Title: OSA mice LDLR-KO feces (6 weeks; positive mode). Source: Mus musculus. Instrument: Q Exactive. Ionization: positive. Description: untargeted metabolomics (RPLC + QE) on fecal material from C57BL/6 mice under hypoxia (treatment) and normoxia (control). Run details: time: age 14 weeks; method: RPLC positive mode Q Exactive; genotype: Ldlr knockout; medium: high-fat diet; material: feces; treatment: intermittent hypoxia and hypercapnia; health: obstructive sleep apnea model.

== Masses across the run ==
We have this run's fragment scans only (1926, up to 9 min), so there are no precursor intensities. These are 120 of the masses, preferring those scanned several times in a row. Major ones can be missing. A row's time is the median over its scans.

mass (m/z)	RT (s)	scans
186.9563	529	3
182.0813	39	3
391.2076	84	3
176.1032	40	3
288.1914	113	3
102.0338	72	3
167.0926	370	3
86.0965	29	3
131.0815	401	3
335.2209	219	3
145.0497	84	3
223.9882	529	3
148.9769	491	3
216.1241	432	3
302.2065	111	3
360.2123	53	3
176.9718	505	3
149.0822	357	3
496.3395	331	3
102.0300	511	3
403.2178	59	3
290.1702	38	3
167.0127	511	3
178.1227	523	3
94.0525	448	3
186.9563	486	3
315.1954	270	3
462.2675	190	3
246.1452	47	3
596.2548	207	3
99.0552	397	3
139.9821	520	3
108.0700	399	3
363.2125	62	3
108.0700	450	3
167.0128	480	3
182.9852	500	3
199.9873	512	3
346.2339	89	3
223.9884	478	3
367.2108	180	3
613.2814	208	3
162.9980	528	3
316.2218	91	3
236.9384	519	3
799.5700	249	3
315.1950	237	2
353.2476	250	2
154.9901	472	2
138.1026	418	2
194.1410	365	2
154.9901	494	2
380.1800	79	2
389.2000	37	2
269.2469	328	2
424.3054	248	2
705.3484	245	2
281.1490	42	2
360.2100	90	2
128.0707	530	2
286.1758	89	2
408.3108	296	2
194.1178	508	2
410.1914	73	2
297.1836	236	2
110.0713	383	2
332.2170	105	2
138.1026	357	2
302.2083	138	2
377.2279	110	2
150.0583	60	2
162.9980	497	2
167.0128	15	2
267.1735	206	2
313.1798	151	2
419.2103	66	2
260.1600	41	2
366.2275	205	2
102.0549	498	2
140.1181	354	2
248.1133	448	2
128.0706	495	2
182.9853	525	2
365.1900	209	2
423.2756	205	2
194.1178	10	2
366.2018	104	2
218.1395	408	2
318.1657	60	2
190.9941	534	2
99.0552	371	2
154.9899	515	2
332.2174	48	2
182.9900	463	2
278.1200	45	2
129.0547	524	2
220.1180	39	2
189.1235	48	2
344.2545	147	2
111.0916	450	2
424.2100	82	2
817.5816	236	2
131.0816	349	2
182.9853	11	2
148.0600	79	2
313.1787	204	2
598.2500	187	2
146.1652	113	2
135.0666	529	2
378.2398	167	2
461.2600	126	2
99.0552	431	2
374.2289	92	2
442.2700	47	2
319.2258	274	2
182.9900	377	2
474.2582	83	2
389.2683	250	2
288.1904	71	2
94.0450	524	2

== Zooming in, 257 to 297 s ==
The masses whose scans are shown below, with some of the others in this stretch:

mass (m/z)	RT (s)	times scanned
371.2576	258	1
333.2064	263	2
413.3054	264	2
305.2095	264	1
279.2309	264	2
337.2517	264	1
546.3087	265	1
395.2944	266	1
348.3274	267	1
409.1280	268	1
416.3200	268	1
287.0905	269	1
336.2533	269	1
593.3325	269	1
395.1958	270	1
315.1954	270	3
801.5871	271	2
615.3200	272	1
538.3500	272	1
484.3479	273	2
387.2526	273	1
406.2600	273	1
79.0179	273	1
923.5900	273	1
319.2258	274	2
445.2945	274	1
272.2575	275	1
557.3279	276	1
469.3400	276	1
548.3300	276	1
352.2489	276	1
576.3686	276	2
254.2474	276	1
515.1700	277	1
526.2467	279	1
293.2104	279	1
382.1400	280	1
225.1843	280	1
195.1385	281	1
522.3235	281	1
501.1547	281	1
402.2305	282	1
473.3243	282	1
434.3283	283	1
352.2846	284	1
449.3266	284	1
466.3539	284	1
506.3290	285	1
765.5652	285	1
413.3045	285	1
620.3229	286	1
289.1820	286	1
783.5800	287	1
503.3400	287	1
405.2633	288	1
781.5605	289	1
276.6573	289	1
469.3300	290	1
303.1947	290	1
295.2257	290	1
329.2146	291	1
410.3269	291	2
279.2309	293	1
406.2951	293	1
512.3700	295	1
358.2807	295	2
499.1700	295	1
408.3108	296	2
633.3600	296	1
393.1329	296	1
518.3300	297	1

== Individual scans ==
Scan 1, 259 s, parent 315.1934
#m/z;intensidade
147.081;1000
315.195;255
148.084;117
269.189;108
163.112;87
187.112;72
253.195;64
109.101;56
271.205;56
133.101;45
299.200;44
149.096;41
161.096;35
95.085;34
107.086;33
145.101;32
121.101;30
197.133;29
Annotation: Ion C20H27O3+, likely [M+H]+ of C20H26O3; structure open.
Chance of each structure for C20H26O3 [M+H]+: 0.30 CC(C)c1ccc2c(c1)C(=O)CC1C(C)(C(=O)O)CCCC21C; 0.04 C=C(C)c1ccc2c(c1)CCC1C(C)(CCCC1(C)C(=O)O)O2; 0.03 12-Oxograndiflorenic acid, C=C1CC23CCC4C(C)(C(=O)O)CCCC4(C)C2=CC(=O)C1C3; 0.63 something else
Peak assignments: 109.101 C8H13+; 133.101 C10H13+ loss of C10H14O3; 147.081 C10H11O+ loss of C10H16O2; 149.096 C10H13O+ loss of C10H14O2; 163.112 C11H15O+ loss of C9H12O2; 187.112 C13H15O+ loss of C7H12O2; 253.195 C19H25+ loss of CH2O3; 269.189 C19H25O+ loss of CH2O2; 271.205 C19H27O+ loss of CO2; 315.195 precursor

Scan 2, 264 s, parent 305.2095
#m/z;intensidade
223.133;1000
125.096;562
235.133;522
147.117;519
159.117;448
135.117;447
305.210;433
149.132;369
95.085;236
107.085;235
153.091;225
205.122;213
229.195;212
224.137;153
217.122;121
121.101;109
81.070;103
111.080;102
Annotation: Ion formula C19H29O3+; adduct and structure open.
Peak assignments: 81.070 C6H9+; 95.085 C7H11+; 107.085 C8H11+ loss of C11H18O3; 111.080 C7H11O+ loss of C12H18O2; 121.101 C9H13+ loss of C10H16O3; 125.096 C8H13O+ loss of C11H16O2; 135.117 C10H15+ loss of C9H14O3; 147.117 C11H15+ loss of C8H14O3; 149.132 C11H17+ loss of C8H12O3; 153.091 C9H13O2+ loss of C10H16O; 159.117 C12H15+ loss of C7H14O3; 205.122 C13H17O2+ loss of C6H12O; 217.122 C14H17O2+ loss of C5H12O; 223.133 C13H19O3+ loss of C6H10; 229.195 C17H25+ loss of C2H4O3; 235.133 C14H19O3+ loss of C5H10; 305.210 precursor

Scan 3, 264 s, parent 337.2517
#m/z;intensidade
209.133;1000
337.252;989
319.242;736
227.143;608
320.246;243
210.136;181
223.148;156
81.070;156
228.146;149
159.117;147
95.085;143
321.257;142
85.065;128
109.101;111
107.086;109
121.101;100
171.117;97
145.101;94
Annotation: Best ion formula, uncertain: C24H33O+.
Peak assignments: 81.070 C6H9+; 85.065 C5H9O+; 95.085 C7H11+; 107.086 C8H11+; 109.101 C8H13+; 121.101 C9H13+; 145.101 C11H13+ loss of C13H20O; 159.117 C12H15+ loss of C12H18O; 171.117 C13H15+ loss of C11H18O; 209.133 C16H17+ loss of C8H16O; 223.148 C17H19+ loss of C7H14O; 227.143 C16H19O+ loss of C8H14; 319.242 C24H31+ loss of H2O; 337.252 precursor

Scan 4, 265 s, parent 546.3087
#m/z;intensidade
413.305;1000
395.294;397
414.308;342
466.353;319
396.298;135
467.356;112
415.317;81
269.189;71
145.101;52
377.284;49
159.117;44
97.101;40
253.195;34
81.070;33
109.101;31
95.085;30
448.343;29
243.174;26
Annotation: Ion formula C27H48NO8S+; adduct and structure open.
Peak assignments: 145.101 C11H13+; 159.117 C12H15+; 269.189 C19H25O+; 413.305 C24H45O3S+ loss of C3H3NO5; 466.353 C27H48NO5+ loss of SO3

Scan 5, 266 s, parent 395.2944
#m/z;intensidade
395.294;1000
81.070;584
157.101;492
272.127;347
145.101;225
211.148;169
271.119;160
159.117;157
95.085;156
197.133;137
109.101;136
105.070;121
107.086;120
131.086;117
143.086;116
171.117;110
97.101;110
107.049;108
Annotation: Ion formula C27H39O2+; adduct and structure open. Class: Steroids and steroid derivatives.
Peak assignments: 81.070 C6H9+; 95.085 C7H11+; 97.101 C7H13+; 105.070 C8H9+; 107.049 C7H7O+; 107.086 C8H11+; 109.101 C8H13+; 131.086 C10H11+; 143.086 C11H11+; 145.101 C11H13+; 157.101 C12H13+; 159.117 C12H15+; 171.117 C13H15+; 197.133 C15H17+ loss of C12H22O2; 211.148 C16H19+ loss of C11H20O2; 395.294 precursor

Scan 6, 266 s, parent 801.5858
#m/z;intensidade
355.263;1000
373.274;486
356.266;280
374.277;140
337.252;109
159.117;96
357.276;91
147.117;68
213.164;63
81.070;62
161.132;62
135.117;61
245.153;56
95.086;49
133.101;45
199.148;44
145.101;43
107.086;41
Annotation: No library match. No formula scored well. Low-mass fragments fit 161.132 C12H17+, 159.117 C12H15+, 147.117 C11H15+, 135.117 C10H15+, 81.070 C6H9+.

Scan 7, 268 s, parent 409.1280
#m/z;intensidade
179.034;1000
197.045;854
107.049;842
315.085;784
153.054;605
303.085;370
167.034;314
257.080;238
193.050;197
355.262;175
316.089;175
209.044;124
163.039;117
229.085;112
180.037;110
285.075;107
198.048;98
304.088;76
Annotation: Ion C23H21O7+, likely [M+H]+ of C23H20O7; structure open. Class: Diarylheptanoids.
Peak assignments: 107.049 C7H7O+; 153.054 C8H9O3+; 163.039 C9H7O3+; 167.034 C8H7O4+; 179.034 C9H7O4+; 193.050 C10H9O4+; 197.045 C9H9O5+; 209.044 C10H9O5+; 229.085 C14H13O3+ loss of C9H8O4; 257.080 C15H13O4+ loss of C8H8O3; 285.075 C16H13O5+ loss of C7H8O2; 303.085 C16H15O6+ loss of C7H6O; 315.085 C17H15O6+ loss of C6H6O

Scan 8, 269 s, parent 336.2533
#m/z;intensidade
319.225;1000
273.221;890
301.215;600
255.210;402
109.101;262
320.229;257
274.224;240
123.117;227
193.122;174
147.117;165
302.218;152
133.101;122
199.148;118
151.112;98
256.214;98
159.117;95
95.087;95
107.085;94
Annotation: Ion formula C20H34NO3+; adduct and structure open. Class: Prenol lipids.
Peak assignments: 95.087 C7H11+; 107.085 C8H11+; 109.101 C8H13+; 123.117 C9H15+; 133.101 C10H13+; 147.117 C11H15+ loss of C9H19NO3; 151.112 C10H15O+ loss of C10H19NO2; 159.117 C12H15+ loss of C8H19NO3; 193.122 C12H17O2+ loss of C8H17NO; 255.210 C19H27+; 273.221 C19H29O+ loss of CH5NO2; 301.215 C20H29O2+ loss of H2O + NH3; 319.225 C20H31O3+ loss of NH3

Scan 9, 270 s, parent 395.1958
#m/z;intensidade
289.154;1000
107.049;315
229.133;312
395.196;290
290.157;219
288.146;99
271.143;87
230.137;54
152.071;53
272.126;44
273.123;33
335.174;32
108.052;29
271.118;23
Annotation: Ion C23H27N2O4+, likely [M+H]+ of C23H26N2O4; structure open.
Peak assignments: 107.049 C7H7O+; 152.071 C8H10NO2+; 229.133 C14H17N2O+ loss of C9H10O3; 271.143 C16H19N2O2+ loss of C7H8O2; 272.126 C16H18NO3+ loss of C7H9NO; 289.154 C16H21N2O3+ loss of C7H6O; 395.196 precursor

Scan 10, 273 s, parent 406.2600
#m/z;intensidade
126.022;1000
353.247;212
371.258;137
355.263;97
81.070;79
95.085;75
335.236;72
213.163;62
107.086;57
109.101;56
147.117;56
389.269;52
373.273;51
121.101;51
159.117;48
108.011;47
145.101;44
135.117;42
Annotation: Ion C20H40NO5S+, likely [M+H]+ of C20H39NO5S; structure open. Class: Fatty Acyls.
Peak assignments: 81.070 C6H9+; 95.085 C7H11+; 107.086 C8H11+; 108.011 C2H6NO2S+; 109.101 C8H13+; 121.101 C9H13+; 126.022 C2H8NO3S+; 135.117 C10H15+; 145.101 C11H13+; 147.117 C11H15+; 159.117 C12H15+; 213.163 C16H21+

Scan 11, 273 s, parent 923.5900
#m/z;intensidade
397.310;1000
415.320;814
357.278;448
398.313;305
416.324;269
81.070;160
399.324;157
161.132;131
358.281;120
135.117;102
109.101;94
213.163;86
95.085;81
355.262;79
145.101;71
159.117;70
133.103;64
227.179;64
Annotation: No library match. No formula scored well. Low-mass fragments fit 161.132 C12H17+, 159.117 C12H15+, 145.101 C11H13+, 135.117 C10H15+, 109.101 C8H13+, 95.085 C7H11+, 81.070 C6H9+.

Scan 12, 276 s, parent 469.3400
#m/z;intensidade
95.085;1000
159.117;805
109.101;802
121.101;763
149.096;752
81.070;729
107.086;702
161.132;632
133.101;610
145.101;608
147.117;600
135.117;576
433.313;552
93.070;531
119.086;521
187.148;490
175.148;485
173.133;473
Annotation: C29H45N2O3+ fits the precursor's mass; [M+H]+ of C29H44N2O3. Structure not assigned.
Peak assignments: 81.070 C6H9+; 93.070 C7H9+; 95.085 C7H11+; 107.086 C8H11+; 109.101 C8H13+; 119.086 C9H11+; 121.101 C9H13+; 133.101 C10H13+; 135.117 C10H15+; 145.101 C11H13+; 147.117 C11H15+; 149.096 C10H13O+; 159.117 C12H15+; 161.132 C12H17+; 173.133 C13H17+; 175.148 C13H19+; 187.148 C14H19+

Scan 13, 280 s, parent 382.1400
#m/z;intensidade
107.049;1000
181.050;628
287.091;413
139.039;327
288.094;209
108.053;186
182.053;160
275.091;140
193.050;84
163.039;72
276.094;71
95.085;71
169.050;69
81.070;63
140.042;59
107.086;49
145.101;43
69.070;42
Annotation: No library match. No formula scored well. Low-mass fragments fit 95.085 C7H11+, 81.070 C6H9+.

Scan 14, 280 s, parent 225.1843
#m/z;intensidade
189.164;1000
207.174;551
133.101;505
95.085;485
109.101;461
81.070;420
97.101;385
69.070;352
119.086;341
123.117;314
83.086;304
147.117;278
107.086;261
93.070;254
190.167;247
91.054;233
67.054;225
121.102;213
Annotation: Ion formula C14H25O2+; adduct and structure open.
Peak assignments: 67.054 C5H7+ loss of C9H18O2; 69.070 C5H9+ loss of C9H16O2; 81.070 C6H9+ loss of C8H16O2; 83.086 C6H11+ loss of C8H14O2; 91.054 C7H7+; 93.070 C7H9+ loss of C7H16O2; 95.085 C7H11+ loss of C7H14O2; 97.101 C7H13+ loss of C7H12O2; 107.086 C8H11+ loss of C6H14O2; 109.101 C8H13+ loss of C6H12O2; 119.086 C9H11+; 121.102 C9H13+ loss of C5H12O2; 123.117 C9H15+ loss of C5H10O2; 147.117 C11H15+; 189.164 C14H21+ loss of 2 H2O; 207.174 C14H23O+ loss of H2O

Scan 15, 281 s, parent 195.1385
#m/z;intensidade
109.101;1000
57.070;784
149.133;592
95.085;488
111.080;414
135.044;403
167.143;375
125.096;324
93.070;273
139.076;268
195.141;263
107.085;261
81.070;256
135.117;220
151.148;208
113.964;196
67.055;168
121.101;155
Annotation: Ion formula C12H19O2+; adduct and structure open.
Peak assignments: 57.070 C4H9+ loss of C8H10O2; 67.055 C5H7+ loss of C7H12O2; 81.070 C6H9+ loss of C6H10O2; 93.070 C7H9+ loss of C5H10O2; 95.085 C7H11+ loss of C5H8O2; 107.085 C8H11+ loss of C4H8O2; 109.101 C8H13+ loss of C4H6O2; 111.080 C7H11O+ loss of C5H8O; 121.101 C9H13+ loss of C3H6O2; 125.096 C8H13O+ loss of C4H6O; 135.117 C10H15+ loss of C2H4O2; 139.076 C8H11O2+ loss of C4H8; 149.133 C11H17+ loss of CH2O2; 151.148 C11H19+ loss of CO2; 167.143 C11H19O+ loss of CO

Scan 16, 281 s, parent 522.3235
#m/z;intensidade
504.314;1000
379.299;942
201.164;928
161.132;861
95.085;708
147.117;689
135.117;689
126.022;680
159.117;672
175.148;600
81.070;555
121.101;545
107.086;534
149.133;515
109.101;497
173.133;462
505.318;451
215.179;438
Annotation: Level 3: related to the [M+H-2H2O]+ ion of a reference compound, CC(CCC(O)C(C)C(=O)O)C1CCC2C3C(O)CC4CC(O)CCC4(C)C3CCC12C, with +C2H5NO2S (+107.0041 Da). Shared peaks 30, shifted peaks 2. That gives C29H48NO5S+. The formula is firmer than the structure.
Peak assignments: 95.085 C7H11+; 107.086 C8H11+; 109.101 C8H13+; 121.101 C9H13+; 135.117 C10H15+; 147.117 C11H15+; 149.133 C11H17+; 159.117 C12H15+; 161.132 C12H17+; 173.133 C13H17+; 175.148 C13H19+; 201.164 C15H21+; 215.179 C16H23+; 504.314 C29H46NO4S+ loss of H2O

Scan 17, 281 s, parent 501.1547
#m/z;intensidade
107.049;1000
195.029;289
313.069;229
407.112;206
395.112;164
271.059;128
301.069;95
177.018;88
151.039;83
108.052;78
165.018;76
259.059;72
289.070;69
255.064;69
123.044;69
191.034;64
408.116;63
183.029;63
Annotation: Ion C29H25O8+, likely [M+H]+ of C29H24O8; structure open.
Chance of each structure for C29H24O8 [M+H]+: 0.13 gericudranin D, O=C1c2c(O)c(Cc3ccc(O)cc3)c(O)c(Cc3ccc(O)cc3)c2OC(c2ccc(O)cc2)C1O; 0.87 something else
Peak assignments: 107.049 C7H7O+; 123.044 C7H7O2+; 151.039 C8H7O3+; 165.018 C8H5O4+; 177.018 C9H5O4+; 183.029 C8H7O5+; 191.034 C10H7O4+; 195.029 C9H7O5+; 255.064 C15H11O4+; 259.059 C14H11O5+; 271.059 C15H11O5+; 289.070 C15H13O6+; 301.069 C16H13O6+; 313.069 C17H13O6+ loss of C12H12O2; 395.112 C22H19O7+ loss of C7H6O; 407.112 C23H19O7+ loss of C6H6O

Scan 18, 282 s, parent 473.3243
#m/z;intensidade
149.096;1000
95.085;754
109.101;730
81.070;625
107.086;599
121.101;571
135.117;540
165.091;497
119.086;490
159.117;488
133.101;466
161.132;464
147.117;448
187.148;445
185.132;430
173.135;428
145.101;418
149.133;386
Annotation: Level 3: related to the [M+H]+ ion of Enoxolone, CC1(C(=O)O)CCC2(C)CCC3(C)C(=C2C1)CC(=O)C1C2(C)CCC(O)C(C)(C)C2CCC13C, with +O -CH2 (+1.9793 Da). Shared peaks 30, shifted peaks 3. So [M+H]+ of C29H44O5. The scaffold is a hypothesis.
Peak assignments: 81.070 C6H9+; 95.085 C7H11+; 107.086 C8H11+; 109.101 C8H13+; 119.086 C9H11+; 121.101 C9H13+; 133.101 C10H13+; 135.117 C10H15+; 145.101 C11H13+; 147.117 C11H15+; 149.096 C10H13O+; 149.133 C11H17+; 159.117 C12H15+; 161.132 C12H17+; 187.148 C14H19+

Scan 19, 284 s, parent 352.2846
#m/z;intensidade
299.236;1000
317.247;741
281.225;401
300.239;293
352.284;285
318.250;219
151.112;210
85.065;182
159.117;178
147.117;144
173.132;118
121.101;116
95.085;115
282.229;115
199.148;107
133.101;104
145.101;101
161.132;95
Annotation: Ion C21H38NO3+, likely [M+NH4]+ of C21H34O3; structure open. Class: Steroids and steroid derivatives.
Chance of each structure for C21H34O3 [M+NH4]+: 0.14 5alpha-pregnan-3alpha,11beta-diol-20-one, CC(=O)C1CCC2C3CCC4CC(O)CCC4(C)C3C(O)CC12C; 0.10 CC(=O)C1CCC2C3CC(O)C4CC(O)CCC4(C)C3CCC12C; 0.04 3alpha,12alpha-Dihydroxy-5beta-pregnan-20-one, CC(=O)C1CCC2C3CCC4CC(O)CCC4(C)C3CC(O)C12C; 0.04 CC(=O)C1(O)CCC2C3CCC4CC(O)CCC4(C)C3CCC21C; 0.68 something else
Peak assignments: 85.065 C5H9O+; 95.085 C7H11+; 121.101 C9H13+; 133.101 C10H13+; 145.101 C11H13+; 147.117 C11H15+; 151.112 C10H15O+; 159.117 C12H15+; 161.132 C12H17+ loss of C9H21NO3; 173.132 C13H17+; 281.225 C21H29+; 299.236 C21H31O+ loss of 2 H2O + NH3; 317.247 C21H33O2+ loss of H2O + NH3; 352.284 precursor

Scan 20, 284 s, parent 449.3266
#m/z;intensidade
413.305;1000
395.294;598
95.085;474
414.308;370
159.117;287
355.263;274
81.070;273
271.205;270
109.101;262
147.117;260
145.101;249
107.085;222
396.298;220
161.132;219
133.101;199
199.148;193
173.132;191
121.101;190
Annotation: Ion formula C27H45O5+; adduct and structure open. Class: Steroids and steroid derivatives.
Peak assignments: 81.070 C6H9+; 95.085 C7H11+; 107.085 C8H11+; 109.101 C8H13+; 121.101 C9H13+; 133.101 C10H13+; 145.101 C11H13+; 147.117 C11H15+; 159.117 C12H15+; 161.132 C12H17+; 173.132 C13H17+; 199.148 C15H19+; 271.205 C19H27O+ loss of C8H18O4; 355.263 C24H35O2+; 395.294 C27H39O2+ loss of 3 H2O; 413.305 C27H41O3+ loss of 2 H2O

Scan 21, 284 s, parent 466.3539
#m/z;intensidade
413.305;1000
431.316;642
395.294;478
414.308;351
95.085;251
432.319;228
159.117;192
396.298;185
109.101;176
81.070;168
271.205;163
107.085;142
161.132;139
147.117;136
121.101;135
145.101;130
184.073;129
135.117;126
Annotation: Ion formula C27H48NO5+; adduct and structure open. Class: Steroids and steroid derivatives.
Peak assignments: 81.070 C6H9+; 95.085 C7H11+; 107.085 C8H11+; 109.101 C8H13+; 121.101 C9H13+; 135.117 C10H15+; 145.101 C11H13+; 147.117 C11H15+; 159.117 C12H15+; 161.132 C12H17+; 395.294 C27H39O2+; 413.305 C27H41O3+ loss of 2 H2O + NH3; 431.316 C27H43O4+ loss of H2O + NH3

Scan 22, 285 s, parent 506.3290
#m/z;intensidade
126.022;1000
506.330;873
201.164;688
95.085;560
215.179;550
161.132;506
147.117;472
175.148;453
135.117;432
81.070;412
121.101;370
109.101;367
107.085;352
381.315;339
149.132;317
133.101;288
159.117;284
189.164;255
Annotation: Ion formula C29H48NO4S+; adduct and structure open. Class: Steroids and steroid derivatives.
Peak assignments: 81.070 C6H9+; 95.085 C7H11+; 107.085 C8H11+; 109.101 C8H13+; 121.101 C9H13+; 126.022 C2H8NO3S+; 133.101 C10H13+; 135.117 C10H15+; 147.117 C11H15+; 149.132 C11H17+; 159.117 C12H15+; 161.132 C12H17+; 175.148 C13H19+; 189.164 C14H21+; 201.164 C15H21+; 215.179 C16H23+; 381.315 C27H41O+ loss of C2H7NO3S; 506.330 precursor

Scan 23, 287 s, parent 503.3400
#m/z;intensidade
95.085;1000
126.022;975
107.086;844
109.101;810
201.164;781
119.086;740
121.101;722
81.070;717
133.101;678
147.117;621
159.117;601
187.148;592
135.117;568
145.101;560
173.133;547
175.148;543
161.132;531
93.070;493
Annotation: Best ion formula, uncertain: C30H47O6+.
Peak assignments: 81.070 C6H9+; 93.070 C7H9+; 95.085 C7H11+; 107.086 C8H11+; 109.101 C8H13+; 119.086 C9H11+; 121.101 C9H13+; 133.101 C10H13+; 135.117 C10H15+; 145.101 C11H13+; 147.117 C11H15+; 159.117 C12H15+; 161.132 C12H17+; 173.133 C13H17+; 175.148 C13H19+; 187.148 C14H19+; 201.164 C15H21+

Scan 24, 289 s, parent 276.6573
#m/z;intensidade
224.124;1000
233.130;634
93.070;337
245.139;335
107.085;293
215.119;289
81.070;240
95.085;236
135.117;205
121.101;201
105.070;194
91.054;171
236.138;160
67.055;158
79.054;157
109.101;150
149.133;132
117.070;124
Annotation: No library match. No formula scored well. Low-mass fragments fit 67.055 C5H7+.

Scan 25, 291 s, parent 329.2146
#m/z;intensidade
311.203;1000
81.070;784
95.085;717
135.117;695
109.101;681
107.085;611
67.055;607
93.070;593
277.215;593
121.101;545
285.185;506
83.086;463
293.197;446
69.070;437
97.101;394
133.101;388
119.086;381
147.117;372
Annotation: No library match. Tentative formulas, best first: C18H33O3S+ 0.34. Mass differences fit H2O to 311.203. Low-mass fragments fit 135.117 C10H15+, 121.101 C9H13+, 119.086 C9H11+, 109.101 C8H13+, 107.085 C8H11+, 97.101 C7H13+, 95.085 C7H11+, 93.070 C7H9+, 83.086 C6H11+, 81.070 C6H9+, 69.070 C5H9+, 67.055 C5H7+.

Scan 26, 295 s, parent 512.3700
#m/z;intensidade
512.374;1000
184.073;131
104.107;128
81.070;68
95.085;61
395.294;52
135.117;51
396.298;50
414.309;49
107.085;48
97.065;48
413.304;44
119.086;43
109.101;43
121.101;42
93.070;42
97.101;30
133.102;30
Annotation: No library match. No formula scored well. Low-mass fragments fit 135.117 C10H15+, 133.102 C10H13+, 121.101 C9H13+, 119.086 C9H11+, 109.101 C8H13+, 107.085 C8H11+, 104.107 C5H14NO+, 97.101 C7H13+, 95.085 C7H11+, 93.070 C7H9+, 81.070 C6H9+. Possible markers: 104.107 (choline).

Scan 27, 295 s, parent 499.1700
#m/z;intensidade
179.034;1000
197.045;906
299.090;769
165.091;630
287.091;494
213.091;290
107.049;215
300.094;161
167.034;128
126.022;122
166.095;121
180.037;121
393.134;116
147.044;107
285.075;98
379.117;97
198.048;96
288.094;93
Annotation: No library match. No formula scored well.

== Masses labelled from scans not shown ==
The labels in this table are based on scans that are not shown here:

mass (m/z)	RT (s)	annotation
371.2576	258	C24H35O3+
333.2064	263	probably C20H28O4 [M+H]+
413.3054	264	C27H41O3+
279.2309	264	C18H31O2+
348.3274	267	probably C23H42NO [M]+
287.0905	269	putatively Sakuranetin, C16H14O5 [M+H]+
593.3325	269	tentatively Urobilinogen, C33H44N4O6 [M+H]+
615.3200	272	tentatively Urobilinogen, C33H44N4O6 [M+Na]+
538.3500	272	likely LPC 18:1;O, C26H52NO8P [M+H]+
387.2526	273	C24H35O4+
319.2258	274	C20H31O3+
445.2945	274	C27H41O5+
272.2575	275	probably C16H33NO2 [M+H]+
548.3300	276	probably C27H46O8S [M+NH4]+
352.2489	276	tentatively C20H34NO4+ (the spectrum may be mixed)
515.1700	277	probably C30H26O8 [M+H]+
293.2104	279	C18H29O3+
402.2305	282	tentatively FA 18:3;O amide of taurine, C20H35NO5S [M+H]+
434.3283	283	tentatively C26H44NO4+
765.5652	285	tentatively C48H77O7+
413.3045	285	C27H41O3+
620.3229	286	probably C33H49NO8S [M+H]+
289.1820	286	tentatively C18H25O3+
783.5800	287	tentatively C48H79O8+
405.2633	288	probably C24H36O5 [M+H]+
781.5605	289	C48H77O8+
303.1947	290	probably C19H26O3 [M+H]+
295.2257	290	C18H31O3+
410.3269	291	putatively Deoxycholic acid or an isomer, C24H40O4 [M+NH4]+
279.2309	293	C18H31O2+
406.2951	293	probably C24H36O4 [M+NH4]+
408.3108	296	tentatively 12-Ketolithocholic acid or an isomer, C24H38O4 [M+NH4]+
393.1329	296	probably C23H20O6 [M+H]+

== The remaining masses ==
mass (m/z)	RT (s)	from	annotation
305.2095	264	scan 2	C19H29O3+
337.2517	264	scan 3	tentatively C24H33O+
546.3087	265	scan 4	C27H48NO8S+
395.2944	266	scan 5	C27H39O2+
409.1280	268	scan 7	probably C23H20O7 [M+H]+
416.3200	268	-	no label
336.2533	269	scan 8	C20H34NO3+
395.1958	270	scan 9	probably C23H26N2O4 [M+H]+
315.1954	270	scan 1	probably C20H26O3 [M+H]+
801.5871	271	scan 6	no label
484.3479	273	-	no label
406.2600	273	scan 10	probably C20H39NO5S [M+H]+
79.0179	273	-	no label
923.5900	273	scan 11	no label
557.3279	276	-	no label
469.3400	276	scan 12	probably C29H44N2O3 [M+H]+
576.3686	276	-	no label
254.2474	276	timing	probably [M+H-H2O]+ of the molecule that gives 272.2575 (C16H33NO2)
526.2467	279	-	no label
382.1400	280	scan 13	no label
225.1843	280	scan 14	C14H25O2+
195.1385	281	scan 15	C12H19O2+
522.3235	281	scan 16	C29H48NO5S+
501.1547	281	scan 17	probably C29H24O8 [M+H]+
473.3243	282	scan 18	probably C29H44O5 [M+H]+
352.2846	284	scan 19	probably C21H34O3 [M+NH4]+
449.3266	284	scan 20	C27H45O5+
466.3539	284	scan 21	C27H48NO5+
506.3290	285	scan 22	C29H48NO4S+
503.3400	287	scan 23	tentatively C30H47O6+
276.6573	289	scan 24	no label
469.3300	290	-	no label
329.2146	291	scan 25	no label
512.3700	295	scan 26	no label
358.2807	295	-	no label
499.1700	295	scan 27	no label
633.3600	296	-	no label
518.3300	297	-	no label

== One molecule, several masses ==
- At 275 s, 2 masses probably come from one molecule, C16H33NO2: 272.2575 [M+H]+ and 254.2474 [M+H-H2O]+.